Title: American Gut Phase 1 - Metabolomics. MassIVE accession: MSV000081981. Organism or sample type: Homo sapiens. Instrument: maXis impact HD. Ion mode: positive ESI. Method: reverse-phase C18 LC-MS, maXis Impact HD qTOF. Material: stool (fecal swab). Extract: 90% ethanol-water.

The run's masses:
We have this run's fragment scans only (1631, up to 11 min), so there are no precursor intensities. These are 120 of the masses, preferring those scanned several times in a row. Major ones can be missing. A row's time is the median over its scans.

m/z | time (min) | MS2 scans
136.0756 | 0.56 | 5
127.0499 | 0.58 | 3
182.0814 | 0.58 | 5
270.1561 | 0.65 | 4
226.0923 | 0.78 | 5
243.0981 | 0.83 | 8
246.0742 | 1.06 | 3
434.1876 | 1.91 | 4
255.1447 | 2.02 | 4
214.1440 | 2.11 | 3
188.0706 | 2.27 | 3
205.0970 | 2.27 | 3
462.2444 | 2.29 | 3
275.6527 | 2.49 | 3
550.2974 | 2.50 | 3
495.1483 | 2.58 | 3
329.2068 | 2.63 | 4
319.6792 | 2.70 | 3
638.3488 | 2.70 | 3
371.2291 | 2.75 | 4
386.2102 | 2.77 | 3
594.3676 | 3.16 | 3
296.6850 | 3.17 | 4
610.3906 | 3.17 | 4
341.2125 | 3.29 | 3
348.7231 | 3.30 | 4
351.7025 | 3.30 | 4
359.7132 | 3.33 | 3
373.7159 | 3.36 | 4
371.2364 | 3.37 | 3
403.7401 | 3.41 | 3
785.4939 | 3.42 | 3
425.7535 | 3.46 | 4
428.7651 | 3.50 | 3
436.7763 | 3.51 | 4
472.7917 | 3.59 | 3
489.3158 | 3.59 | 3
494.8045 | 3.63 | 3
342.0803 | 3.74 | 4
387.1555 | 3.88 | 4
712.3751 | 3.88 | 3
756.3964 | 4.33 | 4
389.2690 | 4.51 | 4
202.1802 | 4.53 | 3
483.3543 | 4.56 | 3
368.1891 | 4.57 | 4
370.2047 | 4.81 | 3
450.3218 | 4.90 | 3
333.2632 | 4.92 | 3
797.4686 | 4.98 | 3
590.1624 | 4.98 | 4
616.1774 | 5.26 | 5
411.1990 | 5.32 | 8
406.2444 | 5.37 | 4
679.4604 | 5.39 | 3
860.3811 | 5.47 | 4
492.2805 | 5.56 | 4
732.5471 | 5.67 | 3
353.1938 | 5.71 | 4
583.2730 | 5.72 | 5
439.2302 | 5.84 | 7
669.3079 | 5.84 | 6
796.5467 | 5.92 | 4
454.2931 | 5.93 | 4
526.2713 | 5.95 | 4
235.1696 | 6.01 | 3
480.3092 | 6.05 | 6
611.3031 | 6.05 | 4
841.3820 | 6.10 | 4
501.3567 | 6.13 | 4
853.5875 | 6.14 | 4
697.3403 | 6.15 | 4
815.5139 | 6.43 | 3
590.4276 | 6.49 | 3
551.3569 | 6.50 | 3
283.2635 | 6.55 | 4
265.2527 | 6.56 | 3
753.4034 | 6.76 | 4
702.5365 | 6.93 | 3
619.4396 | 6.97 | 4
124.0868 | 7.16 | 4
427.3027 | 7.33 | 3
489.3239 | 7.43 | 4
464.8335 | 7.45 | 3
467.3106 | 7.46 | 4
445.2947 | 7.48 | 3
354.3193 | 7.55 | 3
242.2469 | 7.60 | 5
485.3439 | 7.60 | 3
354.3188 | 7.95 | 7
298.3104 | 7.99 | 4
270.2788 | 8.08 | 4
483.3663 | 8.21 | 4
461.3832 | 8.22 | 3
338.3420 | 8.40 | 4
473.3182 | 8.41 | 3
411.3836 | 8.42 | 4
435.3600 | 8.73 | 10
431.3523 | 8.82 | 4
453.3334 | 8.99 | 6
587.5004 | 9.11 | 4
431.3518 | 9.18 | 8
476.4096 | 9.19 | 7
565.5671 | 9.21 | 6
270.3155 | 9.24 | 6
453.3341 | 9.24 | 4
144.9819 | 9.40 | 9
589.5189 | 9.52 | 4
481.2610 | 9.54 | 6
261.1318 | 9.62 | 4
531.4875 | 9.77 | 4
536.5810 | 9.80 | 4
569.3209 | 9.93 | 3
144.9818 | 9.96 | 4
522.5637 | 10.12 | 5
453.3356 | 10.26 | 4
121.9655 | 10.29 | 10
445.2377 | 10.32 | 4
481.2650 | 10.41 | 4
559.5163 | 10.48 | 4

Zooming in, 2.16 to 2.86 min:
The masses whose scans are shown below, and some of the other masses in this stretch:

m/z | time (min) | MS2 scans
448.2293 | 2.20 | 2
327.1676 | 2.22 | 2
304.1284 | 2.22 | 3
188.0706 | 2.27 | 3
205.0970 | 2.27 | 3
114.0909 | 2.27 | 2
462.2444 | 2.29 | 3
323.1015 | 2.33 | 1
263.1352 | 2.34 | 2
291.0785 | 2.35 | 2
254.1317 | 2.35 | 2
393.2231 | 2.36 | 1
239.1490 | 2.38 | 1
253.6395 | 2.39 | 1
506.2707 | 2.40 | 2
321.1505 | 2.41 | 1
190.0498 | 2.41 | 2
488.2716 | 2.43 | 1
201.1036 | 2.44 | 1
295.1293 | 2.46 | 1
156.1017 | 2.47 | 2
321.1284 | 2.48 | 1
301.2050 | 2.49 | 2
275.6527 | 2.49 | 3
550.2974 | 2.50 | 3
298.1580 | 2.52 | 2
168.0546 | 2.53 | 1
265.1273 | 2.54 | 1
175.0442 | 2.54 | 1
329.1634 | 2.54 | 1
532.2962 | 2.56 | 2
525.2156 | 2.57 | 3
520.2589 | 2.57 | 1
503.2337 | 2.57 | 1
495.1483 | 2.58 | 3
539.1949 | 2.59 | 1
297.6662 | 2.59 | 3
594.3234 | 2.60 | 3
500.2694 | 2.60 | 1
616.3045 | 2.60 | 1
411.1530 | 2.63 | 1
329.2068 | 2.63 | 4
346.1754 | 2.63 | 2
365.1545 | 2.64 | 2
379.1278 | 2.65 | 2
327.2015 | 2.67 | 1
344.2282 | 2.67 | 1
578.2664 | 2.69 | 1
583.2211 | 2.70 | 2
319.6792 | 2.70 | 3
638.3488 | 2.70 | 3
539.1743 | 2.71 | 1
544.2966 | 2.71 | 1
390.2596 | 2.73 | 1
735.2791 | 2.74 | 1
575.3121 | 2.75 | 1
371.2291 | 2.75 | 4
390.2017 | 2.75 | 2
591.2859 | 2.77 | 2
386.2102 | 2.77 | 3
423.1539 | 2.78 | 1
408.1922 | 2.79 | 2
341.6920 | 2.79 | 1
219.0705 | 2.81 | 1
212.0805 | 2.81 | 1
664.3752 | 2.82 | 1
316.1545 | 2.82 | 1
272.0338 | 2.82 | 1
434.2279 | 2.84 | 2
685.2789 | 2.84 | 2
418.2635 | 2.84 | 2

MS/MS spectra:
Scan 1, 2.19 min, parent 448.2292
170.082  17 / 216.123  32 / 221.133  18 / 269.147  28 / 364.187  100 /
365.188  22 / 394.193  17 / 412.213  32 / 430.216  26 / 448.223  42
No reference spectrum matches. No formula scored well. Neutral losses: H2O to 430.216. By mass alone: 170.082 C8H12NO3+.

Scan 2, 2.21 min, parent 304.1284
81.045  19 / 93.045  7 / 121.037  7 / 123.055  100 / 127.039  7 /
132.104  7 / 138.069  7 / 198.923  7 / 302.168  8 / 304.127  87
Best ion formula, uncertain: C15H18N3O4+.
Assigned peaks: 81.045 = C4H5N2+ | 93.045 = C5H5N2+ | 123.055 = C6H7N2O+ loss of C9H11NO3 | 127.039 = C6H7O3+ loss of C9H11N3O | 304.127 = precursor

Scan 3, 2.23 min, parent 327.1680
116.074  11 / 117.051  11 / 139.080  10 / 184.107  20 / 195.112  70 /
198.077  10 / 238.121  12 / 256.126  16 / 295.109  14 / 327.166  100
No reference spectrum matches. No formula scored well.

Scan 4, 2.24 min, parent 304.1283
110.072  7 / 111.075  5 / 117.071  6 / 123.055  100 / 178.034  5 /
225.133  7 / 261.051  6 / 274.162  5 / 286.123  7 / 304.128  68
Best ion formula, uncertain: C15H18N3O4+. A better scan would help confirm this.
Assigned peaks: 110.072 = C5H8N3+ loss of C10H10O4 | 123.055 = C6H7N2O+ loss of C9H11NO3 | 304.128 = precursor

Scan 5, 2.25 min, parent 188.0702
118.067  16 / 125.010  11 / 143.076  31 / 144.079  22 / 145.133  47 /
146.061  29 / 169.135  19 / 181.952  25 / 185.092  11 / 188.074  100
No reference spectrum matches. No formula scored well. Neutral losses: CO2 to 144.079.

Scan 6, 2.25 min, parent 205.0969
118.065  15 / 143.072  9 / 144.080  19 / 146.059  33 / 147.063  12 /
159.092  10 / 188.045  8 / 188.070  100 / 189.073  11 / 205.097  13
Likely Tryptophan, NC(Cc1c[nH]c2ccccc12)C(=O)O (C11H12N2O2, [M+H]+). Likely class: Indoles and derivatives.
Structure candidates for C11H12N2O2 [M+H]+, most likely first: Tryptophan, NC(Cc1c[nH]c2ccccc12)C(=O)O, p=83% | other, p=17%
Assigned peaks: 118.065 = C8H8N+ (*c1c[nH]c2ccccc12) | 144.080 = C10H10N+ loss of CH3NO2 | 146.059 = C9H8NO+ loss of C2H5NO | 159.092 = C10H11N2+ tryptophan immonium | 188.070 = C11H10NO2+ loss of NH3 | 205.097 = precursor

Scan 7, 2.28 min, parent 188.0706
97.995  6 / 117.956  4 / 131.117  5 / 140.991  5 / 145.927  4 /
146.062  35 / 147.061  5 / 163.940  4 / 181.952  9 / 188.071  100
Elutes with scan 6, and the two masses fit one molecule, C11H12N2O2, as [M+H]+ there and [M+H-NH3]+ here. So this ion is probably C11H10NO2+.

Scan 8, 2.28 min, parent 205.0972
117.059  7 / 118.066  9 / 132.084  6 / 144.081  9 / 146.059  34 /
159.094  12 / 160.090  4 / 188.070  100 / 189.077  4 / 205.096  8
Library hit: Tryptophan; C11H12N2O2; [M+H]+; NC(Cc1c[nH]c2ccccc12)C(=O)O. Alternative with the same formula: O=C(O)CNCc1c[nH]c2ccccc12. Belongs to Organoheterocyclic compounds > Indoles and derivatives.
Assigned peaks: 144.081 = C10H10N+ loss of CH3NO2 | 146.059 = C9H8NO+ loss of C2H5NO | 188.070 = C11H10NO2+ loss of NH3 | 205.096 = precursor

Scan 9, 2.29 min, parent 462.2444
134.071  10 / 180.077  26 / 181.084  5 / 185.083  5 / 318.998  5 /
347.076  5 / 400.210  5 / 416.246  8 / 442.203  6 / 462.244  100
Best ion formula, uncertain: C20H36N3O9+. A better scan would help confirm this.

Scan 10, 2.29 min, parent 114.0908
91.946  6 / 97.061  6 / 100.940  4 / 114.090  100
Ion formula C6H12NO+; adduct and structure open. A better scan would help confirm this.

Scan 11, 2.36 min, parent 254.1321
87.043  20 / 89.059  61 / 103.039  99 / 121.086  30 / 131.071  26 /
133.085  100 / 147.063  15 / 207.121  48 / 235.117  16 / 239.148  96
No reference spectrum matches. No formula scored well. By mass alone: 89.059 C4H9O2+, 87.043 C4H7O2+. Possible markers: 89.059 (polyethylene glycol unit).

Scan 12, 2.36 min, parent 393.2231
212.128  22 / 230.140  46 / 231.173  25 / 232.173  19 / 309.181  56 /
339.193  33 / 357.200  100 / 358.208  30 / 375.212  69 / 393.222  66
Best ion formula, uncertain: C17H33N2O8+.
Assigned peaks: 212.128 = C11H18NO3+ loss of C6H15NO5 | 230.140 = C11H20NO4+ loss of C6H13NO4 | 231.173 = C16H23O+ | 309.181 = C16H25N2O4+ | 357.200 = C17H29N2O6+ loss of 2 H2O | 358.208 = C17H30N2O6+• | 375.212 = C17H31N2O7+ loss of H2O | 393.222 = precursor

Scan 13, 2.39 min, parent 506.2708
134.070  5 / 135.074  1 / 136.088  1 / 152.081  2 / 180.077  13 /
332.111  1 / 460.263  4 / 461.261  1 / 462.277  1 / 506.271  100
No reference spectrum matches. No formula scored well. Neutral losses: CH2O2 to 460.263. By mass alone: 152.081 C7H10N3O+.

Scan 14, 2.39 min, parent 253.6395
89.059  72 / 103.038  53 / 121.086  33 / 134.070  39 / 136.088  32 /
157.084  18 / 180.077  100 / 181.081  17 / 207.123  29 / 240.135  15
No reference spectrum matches. No formula scored well.

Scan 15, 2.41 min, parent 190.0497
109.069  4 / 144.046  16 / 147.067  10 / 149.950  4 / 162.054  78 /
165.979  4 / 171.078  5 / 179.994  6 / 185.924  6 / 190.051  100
Ion formula C10H8NO3+; adduct and structure open. A better scan would help confirm this.

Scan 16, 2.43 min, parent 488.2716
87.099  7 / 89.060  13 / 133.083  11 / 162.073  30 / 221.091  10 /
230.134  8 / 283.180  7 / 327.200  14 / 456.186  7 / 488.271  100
Best ion formula, uncertain: C20H42NO12+. The call may need more than this one scan.

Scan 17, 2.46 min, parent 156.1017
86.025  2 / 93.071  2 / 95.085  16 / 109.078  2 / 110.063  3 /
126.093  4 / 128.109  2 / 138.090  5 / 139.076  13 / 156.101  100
Ion formula C8H14NO2+; adduct and structure open.
Assigned peaks: 95.085 = C7H11+ loss of CH3NO2 | 139.076 = C8H11O2+ loss of NH3 | 156.101 = precursor

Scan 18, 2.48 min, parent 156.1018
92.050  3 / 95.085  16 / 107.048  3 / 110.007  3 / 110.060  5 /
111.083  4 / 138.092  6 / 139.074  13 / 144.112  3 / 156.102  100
Ion formula C8H14NO2+; adduct and structure open.

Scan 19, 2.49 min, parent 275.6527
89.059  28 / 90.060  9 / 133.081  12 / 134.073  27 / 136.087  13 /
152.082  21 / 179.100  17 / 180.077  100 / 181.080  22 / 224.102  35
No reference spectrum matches. No formula scored well.

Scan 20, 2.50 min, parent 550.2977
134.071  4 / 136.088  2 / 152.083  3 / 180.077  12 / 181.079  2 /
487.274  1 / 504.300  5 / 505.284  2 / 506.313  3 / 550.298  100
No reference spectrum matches. No formula scored well.

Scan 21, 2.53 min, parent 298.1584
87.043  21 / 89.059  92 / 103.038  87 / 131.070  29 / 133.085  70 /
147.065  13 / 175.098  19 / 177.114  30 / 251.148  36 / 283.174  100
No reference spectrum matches. No formula scored well. By mass alone: 103.038 C4H7O3+, 89.059 C4H9O2+. Possible markers: 89.059 (polyethylene glycol unit).

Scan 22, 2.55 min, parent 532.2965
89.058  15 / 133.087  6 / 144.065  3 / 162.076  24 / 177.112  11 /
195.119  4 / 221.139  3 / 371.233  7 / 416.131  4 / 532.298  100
Best ion formula, uncertain: C22H46NO13+. The call may need more than this one scan.

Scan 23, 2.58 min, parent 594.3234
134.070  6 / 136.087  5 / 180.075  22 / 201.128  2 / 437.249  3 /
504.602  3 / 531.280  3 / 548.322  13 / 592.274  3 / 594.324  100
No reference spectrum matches. No formula scored well. By mass alone: 134.070 C7H8N3+.

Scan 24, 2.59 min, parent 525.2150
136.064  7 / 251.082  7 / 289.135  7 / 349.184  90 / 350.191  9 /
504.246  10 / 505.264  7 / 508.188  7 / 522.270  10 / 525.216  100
Best ion formula, uncertain: C20H38NaO14+. A better scan would help confirm this.

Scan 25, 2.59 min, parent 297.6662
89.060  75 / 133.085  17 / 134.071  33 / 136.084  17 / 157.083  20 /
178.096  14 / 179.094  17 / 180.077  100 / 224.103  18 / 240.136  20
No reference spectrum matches. No formula scored well. By mass alone: 89.060 C4H9O2+. Possible markers: 89.060 (polyethylene glycol unit).

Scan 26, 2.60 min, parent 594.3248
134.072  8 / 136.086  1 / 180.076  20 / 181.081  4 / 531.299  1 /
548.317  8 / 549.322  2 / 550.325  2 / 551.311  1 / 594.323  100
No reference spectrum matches. No formula scored well. Neutral losses: CH2O2 to 548.317. By mass alone: 136.086 C7H10N3+.

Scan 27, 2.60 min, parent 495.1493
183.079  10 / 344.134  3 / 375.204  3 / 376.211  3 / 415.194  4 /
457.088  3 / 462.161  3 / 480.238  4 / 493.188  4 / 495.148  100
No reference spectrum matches. No formula scored well. Neutral losses: SO3 to 415.194.

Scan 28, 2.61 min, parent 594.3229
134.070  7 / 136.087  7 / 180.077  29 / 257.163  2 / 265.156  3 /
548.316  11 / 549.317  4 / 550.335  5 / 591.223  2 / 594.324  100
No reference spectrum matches. No formula scored well. Neutral losses: CH2O2 to 548.316.

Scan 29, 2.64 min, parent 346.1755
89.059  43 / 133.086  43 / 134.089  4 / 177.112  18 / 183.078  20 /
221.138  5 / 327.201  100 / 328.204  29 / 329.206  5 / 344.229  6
Best ion formula, uncertain: C18H24N3O4+. This ion alone may not settle the call. Much of the strong signal is not assigned to this ion.

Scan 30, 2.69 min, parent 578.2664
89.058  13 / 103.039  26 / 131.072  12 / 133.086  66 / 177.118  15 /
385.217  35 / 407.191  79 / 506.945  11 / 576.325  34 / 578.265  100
Best ion formula, uncertain: C22H44NO16+. A better scan would help confirm this.

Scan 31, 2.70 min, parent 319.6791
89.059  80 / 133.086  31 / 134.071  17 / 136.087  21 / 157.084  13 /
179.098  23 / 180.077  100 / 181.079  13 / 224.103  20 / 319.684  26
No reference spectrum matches. No formula scored well. By mass alone: 89.059 C4H9O2+. Possible markers: 89.059 (polyethylene glycol unit).

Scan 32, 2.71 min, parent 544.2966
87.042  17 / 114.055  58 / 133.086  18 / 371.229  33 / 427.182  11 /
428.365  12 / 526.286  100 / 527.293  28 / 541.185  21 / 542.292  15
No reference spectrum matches. No formula scored well. Neutral losses: H2O to 526.286. By mass alone: 133.086 C6H13O3+, 114.055 C5H8NO2+. Possible markers: 133.086 (polyethylene glycol unit).

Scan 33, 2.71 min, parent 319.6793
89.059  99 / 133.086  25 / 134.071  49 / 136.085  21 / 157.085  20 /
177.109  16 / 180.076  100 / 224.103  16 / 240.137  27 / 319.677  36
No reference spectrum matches. No formula scored well. By mass alone: 89.059 C4H9O2+. Possible markers: 89.059 (polyethylene glycol unit).

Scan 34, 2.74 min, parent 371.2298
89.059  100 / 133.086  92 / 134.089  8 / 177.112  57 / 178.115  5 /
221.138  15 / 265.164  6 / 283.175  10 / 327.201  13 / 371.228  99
Likely Octaethylene glycol, OCCOCCOCCOCCOCCOCCOCCOCCO (C16H34O9, [M+H]+). Likely class: Organooxygen compounds.
Structure candidates for C16H34O9 [M+H]+, most likely first: Octaethylene glycol, OCCOCCOCCOCCOCCOCCOCCOCCO, p=90% | other, p=10%
Assigned peaks: 89.059 = C4H9O2+ (*CCOCCO) | 133.086 = C6H13O3+ (*CCOCCOCCO) | 177.112 = C8H17O4+ (*CCOCCOCCOCCO) | 221.138 = C10H21O5+ (*CCOCCOCCOCCOCCO) | 265.164 = C12H25O6+ (*CCOCCOCCOCCOCCOCCO) | 283.175 = C12H27O7+ (*OCCOCCOCCOCCOCCOCCO) | 327.201 = C14H31O8+ loss of C2H4O | 371.228 = precursor

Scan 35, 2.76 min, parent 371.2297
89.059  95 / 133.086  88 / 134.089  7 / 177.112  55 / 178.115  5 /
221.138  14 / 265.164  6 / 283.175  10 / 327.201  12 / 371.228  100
Likely Octaethylene glycol, OCCOCCOCCOCCOCCOCCOCCOCCO (C16H34O9, [M+H]+). Likely class: Organooxygen compounds.
Structure candidates for C16H34O9 [M+H]+, most likely first: Octaethylene glycol, OCCOCCOCCOCCOCCOCCOCCOCCO, p=90% | other, p=10%
Assigned peaks: 89.059 = C4H9O2+ (*CCOCCO) | 133.086 = C6H13O3+ (*CCOCCOCCO) | 177.112 = C8H17O4+ (*CCOCCOCCOCCO) | 221.138 = C10H21O5+ (*CCOCCOCCOCCOCCO) | 265.164 = C12H25O6+ (*CCOCCOCCOCCOCCOCCO) | 283.175 = C12H27O7+ (*OCCOCCOCCOCCOCCOCCO) | 327.201 = C14H31O8+ loss of C2H4O | 371.228 = precursor

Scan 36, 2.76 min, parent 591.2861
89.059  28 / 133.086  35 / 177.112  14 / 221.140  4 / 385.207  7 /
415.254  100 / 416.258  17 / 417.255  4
Likely formula C24H46O16 ([M+H]+, ion C24H47O16+).
Structure candidates for C24H46O16 [M+H]+, most likely first: O=C(O)C1OC(OCCOCCOCCOCCOCCOCCOCCOCCOCCO)C(O)C(O)C1O (in silico), p=20% | other, p=80%
Assigned peaks: 89.059 = C4H9O2+ | 133.086 = C6H13O3+ | 177.112 = C8H17O4+ | 385.207 = C16H33O10+ | 415.254 = C18H39O10+ loss of C6H8O6

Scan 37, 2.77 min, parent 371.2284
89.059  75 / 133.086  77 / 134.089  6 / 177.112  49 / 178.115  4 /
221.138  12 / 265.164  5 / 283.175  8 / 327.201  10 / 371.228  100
Ion formula C16H35O9+; adduct and structure open. Likely class: Organooxygen compounds.
Assigned peaks: 89.059 = C4H9O2+ | 133.086 = C6H13O3+ | 177.112 = C8H17O4+ loss of C8H18O5 | 221.138 = C10H21O5+ loss of C6H14O4 | 265.164 = C12H25O6+ loss of C4H10O3 | 283.175 = C12H27O7+ loss of C4H8O2 | 327.201 = C14H31O8+ loss of C2H4O | 371.228 = precursor

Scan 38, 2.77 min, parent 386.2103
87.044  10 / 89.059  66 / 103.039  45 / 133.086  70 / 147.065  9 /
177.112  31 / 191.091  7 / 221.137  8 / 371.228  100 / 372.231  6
Probably not a sample metabolite as such: magnesium adduct ion, MgC13H34N2O9+.

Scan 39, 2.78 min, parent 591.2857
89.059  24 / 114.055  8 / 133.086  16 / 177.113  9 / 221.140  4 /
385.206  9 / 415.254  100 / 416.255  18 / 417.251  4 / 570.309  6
Likely formula C24H46O16 ([M+H]+, ion C24H47O16+).
Structure candidates for C24H46O16 [M+H]+, most likely first: O=C(O)C1OC(OCCOCCOCCOCCOCCOCCOCCOCCOCCO)C(O)C(O)C1O (in silico), p=20% | other, p=80%
Assigned peaks: 89.059 = C4H9O2+ | 133.086 = C6H13O3+ | 177.113 = C8H17O4+ | 385.206 = C16H33O10+ | 415.254 = C18H39O10+ loss of C6H8O6

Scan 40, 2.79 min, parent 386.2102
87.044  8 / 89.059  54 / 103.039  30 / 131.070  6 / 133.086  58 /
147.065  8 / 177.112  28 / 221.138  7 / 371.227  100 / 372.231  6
Probably not a sample metabolite as such: magnesium adduct ion, MgC13H34N2O9+.

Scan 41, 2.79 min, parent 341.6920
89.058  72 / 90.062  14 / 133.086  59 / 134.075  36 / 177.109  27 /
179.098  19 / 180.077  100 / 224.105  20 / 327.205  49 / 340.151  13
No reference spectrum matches. No formula scored well. By mass alone: 133.086 C6H13O3+. Possible markers: 133.086 (polyethylene glycol unit).

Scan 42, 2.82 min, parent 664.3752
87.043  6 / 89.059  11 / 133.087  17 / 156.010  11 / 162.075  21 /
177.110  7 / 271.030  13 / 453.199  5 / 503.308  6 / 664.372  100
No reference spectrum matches. No formula scored well. By mass alone: 89.059 C4H9O2+, 87.043 C4H7O2+. Possible markers: 89.059 (polyethylene glycol unit).

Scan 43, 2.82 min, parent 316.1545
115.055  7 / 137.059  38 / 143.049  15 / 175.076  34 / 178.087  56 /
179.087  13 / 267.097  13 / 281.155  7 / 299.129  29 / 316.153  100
Best ion formula, uncertain: C18H22NO4+. A better scan would help confirm this.
Structure candidates for C18H21NO4 [M+H]+, most likely first: oxycodone, COc1ccc2c3c1OC1C(=O)CCC4(O)C(C2)N(C)CCC314, p=12% | other, p=88%
Assigned peaks: 115.055 = C9H7+ | 137.059 = C8H9O2+ loss of C10H13NO2 | 143.049 = C10H7O+ loss of C8H15NO3 | 175.076 = C11H11O2+ loss of C7H11NO2 | 178.087 = C10H12NO2+ loss of C8H10O2 | 316.153 = precursor

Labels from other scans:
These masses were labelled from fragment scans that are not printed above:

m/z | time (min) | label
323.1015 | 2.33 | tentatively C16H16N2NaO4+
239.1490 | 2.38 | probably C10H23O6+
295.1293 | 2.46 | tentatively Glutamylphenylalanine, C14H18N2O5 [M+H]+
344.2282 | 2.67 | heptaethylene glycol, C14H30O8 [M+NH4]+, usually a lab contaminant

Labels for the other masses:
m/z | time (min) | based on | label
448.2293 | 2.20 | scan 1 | not assigned
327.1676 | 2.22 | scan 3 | not assigned
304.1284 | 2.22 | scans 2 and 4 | tentatively C15H18N3O4+
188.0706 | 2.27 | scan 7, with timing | probably [M+H-NH3]+ of the molecule that gives 205.0970 (likely Tryptophan)
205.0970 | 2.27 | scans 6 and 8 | likely Tryptophan, C11H12N2O2 [M+H]+
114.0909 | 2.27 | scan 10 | probably C6H12NO+
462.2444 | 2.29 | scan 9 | tentatively C20H36N3O9+
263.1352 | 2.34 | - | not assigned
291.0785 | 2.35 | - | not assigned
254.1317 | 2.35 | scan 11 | not assigned
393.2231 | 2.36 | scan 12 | tentatively C17H33N2O8+
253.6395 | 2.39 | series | likely a PEG-type polymer or detergent, one of a series 44.026 Da apart in neutral mass
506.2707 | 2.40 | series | likely a PEG-type polymer or detergent, one of a series 44.026 Da apart in neutral mass
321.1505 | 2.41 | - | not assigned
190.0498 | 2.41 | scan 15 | probably C10H8NO3+
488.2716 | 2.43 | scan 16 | tentatively C20H42NO12+
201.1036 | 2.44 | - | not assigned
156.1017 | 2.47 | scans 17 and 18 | C8H14NO2+
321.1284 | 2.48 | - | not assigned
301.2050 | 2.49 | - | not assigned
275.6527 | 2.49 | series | likely a PEG-type polymer or detergent, one of a series 44.026 Da apart in neutral mass
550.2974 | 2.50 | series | likely a PEG-type polymer or detergent, one of a series 44.026 Da apart in neutral mass
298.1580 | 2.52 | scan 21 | not assigned
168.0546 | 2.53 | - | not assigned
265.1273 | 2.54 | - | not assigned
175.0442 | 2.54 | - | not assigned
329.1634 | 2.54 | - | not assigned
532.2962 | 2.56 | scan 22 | tentatively C22H46NO13+
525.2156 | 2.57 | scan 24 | tentatively C20H38NaO14+
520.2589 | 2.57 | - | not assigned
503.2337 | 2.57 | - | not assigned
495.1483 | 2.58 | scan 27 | not assigned
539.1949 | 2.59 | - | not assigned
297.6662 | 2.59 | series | likely a PEG-type polymer or detergent, one of a series 44.026 Da apart in neutral mass
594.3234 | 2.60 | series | likely a PEG-type polymer or detergent, one of a series 44.026 Da apart in neutral mass
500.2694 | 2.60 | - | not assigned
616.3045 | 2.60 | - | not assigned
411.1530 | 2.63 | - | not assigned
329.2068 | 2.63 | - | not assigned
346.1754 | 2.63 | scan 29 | tentatively C18H24N3O4+ (the spectrum may be mixed)
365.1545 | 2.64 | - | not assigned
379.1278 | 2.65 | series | likely a PEG-type polymer or detergent, one of a series 44.026 Da apart in neutral mass
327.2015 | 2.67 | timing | probably [M+H]+ of the molecule that gives 344.2282 (heptaethylene glycol), usually a lab contaminant
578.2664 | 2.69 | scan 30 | tentatively C22H44NO16+
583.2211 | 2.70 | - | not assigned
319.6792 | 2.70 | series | likely a PEG-type polymer or detergent, one of a series 44.026 Da apart in neutral mass
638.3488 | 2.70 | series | likely a PEG-type polymer or detergent, one of a series 44.026 Da apart in neutral mass
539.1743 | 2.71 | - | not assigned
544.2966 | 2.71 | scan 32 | not assigned
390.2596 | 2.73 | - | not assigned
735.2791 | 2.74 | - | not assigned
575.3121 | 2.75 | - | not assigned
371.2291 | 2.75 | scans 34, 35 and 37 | likely Octaethylene glycol, C16H34O9 [M+H]+, usually a lab contaminant
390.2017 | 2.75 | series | likely a PEG-type polymer or detergent, one of a series 44.026 Da apart in neutral mass
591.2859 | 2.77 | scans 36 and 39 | probably C24H46O16 [M+H]+
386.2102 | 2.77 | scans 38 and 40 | probably a magnesium adduct ion
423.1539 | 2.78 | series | likely a PEG-type polymer or detergent, one of a series 44.026 Da apart in neutral mass
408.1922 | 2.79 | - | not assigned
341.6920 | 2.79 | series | likely a PEG-type polymer or detergent, one of a series 44.026 Da apart in neutral mass
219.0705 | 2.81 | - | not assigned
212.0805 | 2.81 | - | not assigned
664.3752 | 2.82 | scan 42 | not assigned
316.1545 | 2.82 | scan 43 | tentatively C18H22NO4+
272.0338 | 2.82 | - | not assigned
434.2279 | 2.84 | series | likely a PEG-type polymer or detergent, one of a series 44.026 Da apart in neutral mass
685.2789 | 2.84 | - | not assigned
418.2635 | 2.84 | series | likely a PEG-type polymer or detergent, one of a series 44.026 Da apart in neutral mass

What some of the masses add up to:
- At 2.27 min, 2 masses probably come from one molecule, likely Tryptophan (C11H12N2O2): 205.0970 [M+H]+ and 188.0706 [M+H-NH3]+.
- At 2.67 min, 2 masses probably come from one molecule, heptaethylene glycol (C14H30O8), usually a lab contaminant: 344.2282 [M+NH4]+ and 327.2015 [M+H]+.